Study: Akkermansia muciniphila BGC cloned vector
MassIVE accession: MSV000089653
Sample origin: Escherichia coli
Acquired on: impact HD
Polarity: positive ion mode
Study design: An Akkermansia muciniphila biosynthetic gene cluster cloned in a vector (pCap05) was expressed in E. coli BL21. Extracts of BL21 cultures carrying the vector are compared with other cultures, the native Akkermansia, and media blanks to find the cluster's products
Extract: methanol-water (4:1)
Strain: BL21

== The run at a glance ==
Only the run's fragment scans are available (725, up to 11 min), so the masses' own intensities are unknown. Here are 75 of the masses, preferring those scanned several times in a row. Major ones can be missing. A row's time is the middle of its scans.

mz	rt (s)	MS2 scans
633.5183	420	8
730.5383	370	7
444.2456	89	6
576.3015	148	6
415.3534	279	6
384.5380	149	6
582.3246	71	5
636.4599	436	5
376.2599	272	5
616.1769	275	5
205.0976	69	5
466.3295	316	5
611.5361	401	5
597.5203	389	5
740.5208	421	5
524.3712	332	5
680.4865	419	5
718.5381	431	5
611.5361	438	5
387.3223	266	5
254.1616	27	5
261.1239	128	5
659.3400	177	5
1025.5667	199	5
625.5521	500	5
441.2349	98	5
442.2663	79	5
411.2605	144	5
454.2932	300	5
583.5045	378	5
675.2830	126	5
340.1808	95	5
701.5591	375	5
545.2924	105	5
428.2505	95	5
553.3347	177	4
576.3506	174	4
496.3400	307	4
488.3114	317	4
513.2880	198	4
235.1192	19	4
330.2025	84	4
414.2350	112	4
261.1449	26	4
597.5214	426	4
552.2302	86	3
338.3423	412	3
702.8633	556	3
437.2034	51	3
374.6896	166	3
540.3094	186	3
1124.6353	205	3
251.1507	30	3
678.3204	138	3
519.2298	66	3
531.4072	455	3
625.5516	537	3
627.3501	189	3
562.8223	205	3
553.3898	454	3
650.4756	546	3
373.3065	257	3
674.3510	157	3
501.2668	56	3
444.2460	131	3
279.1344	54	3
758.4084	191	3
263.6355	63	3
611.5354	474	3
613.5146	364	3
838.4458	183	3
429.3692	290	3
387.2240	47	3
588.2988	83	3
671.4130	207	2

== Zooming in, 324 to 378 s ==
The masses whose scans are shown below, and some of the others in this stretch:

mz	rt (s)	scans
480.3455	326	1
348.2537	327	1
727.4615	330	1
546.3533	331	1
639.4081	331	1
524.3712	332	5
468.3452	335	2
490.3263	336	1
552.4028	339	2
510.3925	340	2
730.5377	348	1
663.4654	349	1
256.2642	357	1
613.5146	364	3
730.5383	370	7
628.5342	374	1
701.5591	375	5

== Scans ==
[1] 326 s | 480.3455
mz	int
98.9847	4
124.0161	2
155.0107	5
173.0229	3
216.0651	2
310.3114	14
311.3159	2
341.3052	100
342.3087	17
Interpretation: A weak lead: LPE O-19:1, C24H50NO6P, [M+H]+.
Assigned peaks:
  m/z 98.9847 H4O4P+
  m/z 155.0107 C3H8O5P+
  m/z 310.3114 C20H40NO+ loss of C4H11O5P
  m/z 341.3052 C21H41O3+ loss of C3H10NO3P

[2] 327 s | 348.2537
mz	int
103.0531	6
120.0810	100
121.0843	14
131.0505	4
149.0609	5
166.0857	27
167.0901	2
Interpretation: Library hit: N-Dodecanoylphenylalanine; C21H33NO3; [M+H]+; CCCCCCCCCCCC(=O)NC(Cc1ccccc1)C(=O)O. Branching and double-bond position are not determined by this spectrum.
Assigned peaks:
  m/z 120.0810 C8H10N+
  m/z 149.0609 C9H9O2+ loss of C12H25NO

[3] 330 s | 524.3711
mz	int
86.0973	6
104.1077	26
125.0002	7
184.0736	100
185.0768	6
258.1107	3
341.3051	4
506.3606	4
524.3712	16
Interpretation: LPC 18:0, C26H54NO7P, [M+H]+; lysophosphatidylcholine by its class-specific fragments.
Assigned peaks:
  m/z 86.0973 C5H12N+
  m/z 104.1077 C5H14NO+
  m/z 125.0002 C2H6O4P+
  m/z 184.0736 C5H15NO4P+
  m/z 341.3051 C21H41O3+ loss of C5H14NO4P
  m/z 506.3606 C26H53NO6P+ loss of H2O
  m/z 524.3712 C26H55NO7P+ precursor

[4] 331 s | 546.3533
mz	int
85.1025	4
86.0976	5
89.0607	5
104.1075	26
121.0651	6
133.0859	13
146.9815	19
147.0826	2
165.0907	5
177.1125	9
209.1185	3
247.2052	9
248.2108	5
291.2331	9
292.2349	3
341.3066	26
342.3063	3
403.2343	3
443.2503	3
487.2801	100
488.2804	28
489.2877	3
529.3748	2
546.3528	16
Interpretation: Elutes with scan 3, and together they fit one molecule, C26H54NO7P, as [M+H]+ there and [M+Na]+ here. C26H54NO7P, [M+Na]+: LPC 18:0 or an isomer (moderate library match). Branching and the place of the chain on the backbone are not determined. Belongs to lysophosphatidylcholine.
Assigned peaks:
  m/z 86.0976 C5H12N+
  m/z 104.1075 C5H14NO+
  m/z 146.9815 C2H5NaO4P+
  m/z 341.3066 C21H41O3+
  m/z 487.2801 C23H45NaO7P+ loss of C3H9N
  m/z 546.3528 C26H54NNaO7P+ precursor

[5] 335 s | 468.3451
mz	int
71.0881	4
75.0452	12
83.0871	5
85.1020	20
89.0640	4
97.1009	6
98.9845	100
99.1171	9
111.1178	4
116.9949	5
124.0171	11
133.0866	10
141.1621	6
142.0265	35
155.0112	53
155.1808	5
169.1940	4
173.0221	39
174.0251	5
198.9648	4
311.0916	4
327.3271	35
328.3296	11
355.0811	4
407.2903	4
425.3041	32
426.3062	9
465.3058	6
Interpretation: A weak lead: LPE O-18:0, C23H50NO6P, [M+H]+.
Assigned peaks:
  m/z 75.0452 C3H7O2+
  m/z 85.1020 C6H13+
  m/z 97.1009 C7H13+
  m/z 98.9845 H4O4P+
  m/z 99.1171 C7H15+
  m/z 111.1178 C8H15+
  m/z 124.0171 C2H7NO3P+
  m/z 142.0265 C2H9NO4P+
  m/z 155.0112 C3H8O5P+
  m/z 155.1808 C11H23+
  m/z 173.0221 C3H10O6P+
  m/z 327.3271 C21H43O2+ loss of C2H8NO4P
  m/z 425.3041 C21H46O6P+ loss of C2H5N

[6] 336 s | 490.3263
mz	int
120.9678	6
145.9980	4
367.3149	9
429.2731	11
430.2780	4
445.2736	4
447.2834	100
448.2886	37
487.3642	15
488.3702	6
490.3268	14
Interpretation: Appears at about the same time as scan 5, and the two masses fit one molecule, C23H50NO6P, as [M+H]+ there and [M+Na]+ here. That would make the ion C23H50NNaO6P+.

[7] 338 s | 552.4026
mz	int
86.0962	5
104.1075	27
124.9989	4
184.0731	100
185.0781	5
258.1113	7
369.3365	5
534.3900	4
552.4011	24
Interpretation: lysophosphatidylcholine; LPC 20:0; C28H58NO7P; [M+H]+.
Assigned peaks:
  m/z 86.0962 C5H12N+
  m/z 104.1075 C5H14NO+
  m/z 184.0731 C5H15NO4P+
  m/z 258.1113 C8H21NO6P+
  m/z 369.3365 C23H45O3+ loss of C5H14NO4P
  m/z 552.4011 C28H59NO7P+ precursor

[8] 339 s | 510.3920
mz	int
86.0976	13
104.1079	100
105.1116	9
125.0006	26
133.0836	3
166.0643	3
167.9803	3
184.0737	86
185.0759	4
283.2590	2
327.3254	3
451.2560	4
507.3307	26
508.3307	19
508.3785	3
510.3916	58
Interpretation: Probably LPC O-18:0, C26H56NO6P, as [M+H]+.
Assigned peaks:
  m/z 86.0976 C5H12N+
  m/z 104.1079 C5H14NO+
  m/z 125.0006 C2H6O4P+
  m/z 184.0737 C5H15NO4P+
  m/z 510.3916 C26H57NO6P+ precursor

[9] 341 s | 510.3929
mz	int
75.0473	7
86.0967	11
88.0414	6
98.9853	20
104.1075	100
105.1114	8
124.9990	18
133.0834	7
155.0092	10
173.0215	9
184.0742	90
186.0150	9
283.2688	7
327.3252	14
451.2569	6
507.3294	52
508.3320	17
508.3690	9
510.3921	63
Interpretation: Probably LPC O-18:0, C26H56NO6P, as [M+H]+. This scan alone may not settle the call.
Assigned peaks:
  m/z 86.0967 C5H12N+
  m/z 98.9853 H4O4P+
  m/z 104.1075 C5H14NO+
  m/z 173.0215 C3H10O6P+
  m/z 184.0742 C5H15NO4P+
  m/z 327.3252 C21H43O2+ loss of C5H14NO4P
  m/z 510.3921 C26H57NO6P+ precursor

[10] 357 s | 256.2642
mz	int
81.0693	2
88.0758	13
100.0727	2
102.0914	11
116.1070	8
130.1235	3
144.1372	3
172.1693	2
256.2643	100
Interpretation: Likely Palmitamide, CCCCCCCCCCCCCCCC(N)=O or a close isomer (C16H33NO, [M+H]+). Class: Fatty Acyls.
Assigned peaks:
  m/z 81.0693 C6H9+
  m/z 88.0758 C4H10NO+ loss of C12H24
  m/z 102.0914 C5H12NO+ loss of C11H22
  m/z 116.1070 C6H14NO+ loss of C10H20
  m/z 130.1235 C7H16NO+ loss of C9H18
  m/z 172.1693 C10H22NO+ loss of C6H12
  m/z 256.2643 C16H34NO+ precursor

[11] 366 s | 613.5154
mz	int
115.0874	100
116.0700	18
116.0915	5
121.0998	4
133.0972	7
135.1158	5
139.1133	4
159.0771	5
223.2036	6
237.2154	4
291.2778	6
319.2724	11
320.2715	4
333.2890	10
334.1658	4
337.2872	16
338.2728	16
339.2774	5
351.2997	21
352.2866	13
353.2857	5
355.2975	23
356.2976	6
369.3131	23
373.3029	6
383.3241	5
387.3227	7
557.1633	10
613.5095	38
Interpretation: Ion C35H69N2O6+, likely [M+H]+ of C35H68N2O6; structure open. Class: Carboxylic acids and derivatives.
Assigned peaks:
  m/z 115.0874 C5H11N2O+
  m/z 116.0700 C5H10NO2+
  m/z 133.0972 C5H13N2O2+
  m/z 159.0771 C6H11N2O3+
  m/z 337.2872 C20H37N2O2+
  m/z 352.2866 C21H38NO3+
  m/z 355.2975 C20H39N2O3+
  m/z 369.3131 C21H41N2O3+
  m/z 387.3227 C21H43N2O4+
  m/z 613.5095 C35H69N2O6+ precursor
Candidates for C35H68N2O6 [M+H]+, with the chance of each:
  CC(C)CCCCCCCCCC(O)CC(=O)OC(CCCCCCCCCC(C)C)CC(=O)NC(CCCN)C(=O)O (in silico) (0.14)
  none of these (0.86)

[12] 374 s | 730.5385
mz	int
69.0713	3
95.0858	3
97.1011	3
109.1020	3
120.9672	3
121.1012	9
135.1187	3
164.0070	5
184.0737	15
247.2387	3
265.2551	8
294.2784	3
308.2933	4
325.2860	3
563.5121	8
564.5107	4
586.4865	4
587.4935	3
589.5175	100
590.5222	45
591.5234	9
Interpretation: Composition C40H77NO8P+; not identified further. This scan alone may not settle the call.

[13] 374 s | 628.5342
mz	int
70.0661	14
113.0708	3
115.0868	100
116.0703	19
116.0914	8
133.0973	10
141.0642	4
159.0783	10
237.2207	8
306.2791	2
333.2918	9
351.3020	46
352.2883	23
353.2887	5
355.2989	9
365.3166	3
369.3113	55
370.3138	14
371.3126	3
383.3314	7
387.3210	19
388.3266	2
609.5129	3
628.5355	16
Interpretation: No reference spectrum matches. Formula: undetermined. Fragments with one fitting formula: 133.0973 C5H13N2O2+, 116.0703 C5H10NO2+, 115.0868 C5H11N2O+, 70.0661 C4H8N+.

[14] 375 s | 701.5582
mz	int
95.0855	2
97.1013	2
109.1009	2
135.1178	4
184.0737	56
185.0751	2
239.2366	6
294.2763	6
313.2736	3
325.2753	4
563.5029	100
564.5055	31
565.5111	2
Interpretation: Lipid: SM 34:2;O2 (C39H77N2O6P, [M+H]+). Only the total of carbons and double bonds is known.
Assigned peaks:
  m/z 184.0737 C5H15NO4P+
  m/z 239.2366 C16H31O+

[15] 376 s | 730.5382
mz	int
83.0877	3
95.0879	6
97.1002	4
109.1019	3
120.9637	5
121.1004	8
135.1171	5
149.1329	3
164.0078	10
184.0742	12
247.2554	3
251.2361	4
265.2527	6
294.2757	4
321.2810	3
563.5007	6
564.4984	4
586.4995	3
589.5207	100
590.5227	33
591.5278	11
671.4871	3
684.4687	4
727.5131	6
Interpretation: Composition C40H77NO8P+; not identified further. Class: Glycerophospholipids.
Assigned peaks:
  m/z 135.1171 C10H15+
  m/z 184.0742 C5H15NO4P+
  m/z 265.2527 C18H33O+
  m/z 589.5207 C38H69O4+ loss of C2H8NO4P

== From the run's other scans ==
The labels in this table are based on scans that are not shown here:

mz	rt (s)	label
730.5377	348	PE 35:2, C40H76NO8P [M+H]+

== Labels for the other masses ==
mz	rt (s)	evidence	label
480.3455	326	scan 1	tentatively LPE O-19:1, C24H50NO6P [M+H]+
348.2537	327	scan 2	putatively N-Dodecanoylphenylalanine or an isomer, C21H33NO3 [M+H]+
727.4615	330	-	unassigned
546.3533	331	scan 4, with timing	probably [M+Na]+ of the molecule that gives 524.3712 (LPC 18:0)
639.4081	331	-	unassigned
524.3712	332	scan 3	LPC 18:0, C26H54NO7P [M+H]+
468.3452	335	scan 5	tentatively LPE O-18:0, C23H50NO6P [M+H]+
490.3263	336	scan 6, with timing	probably [M+Na]+ of the molecule that gives 468.3452 (tentatively LPE O-18:0)
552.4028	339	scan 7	LPC 20:0, C28H58NO7P [M+H]+
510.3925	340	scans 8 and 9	likely LPC O-18:0, C26H56NO6P [M+H]+
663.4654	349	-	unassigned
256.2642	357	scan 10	likely Palmitamide or an isomer, C16H33NO [M+H]+, usually a lab contaminant
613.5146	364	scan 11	probably C35H68N2O6 [M+H]+
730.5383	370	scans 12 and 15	probably C40H77NO8P+
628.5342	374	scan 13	unassigned
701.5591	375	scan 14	SM 34:2;O2, C39H77N2O6P [M+H]+

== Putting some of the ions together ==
- At 332 s, 2 masses probably come from one molecule, LPC 18:0 (C26H54NO7P): 524.3712 [M+H]+ and 546.3533 [M+Na]+.
- At 335 s, 2 masses probably come from one molecule, tentatively LPE O-18:0 (C23H50NO6P): 468.3452 [M+H]+ and 490.3263 [M+Na]+.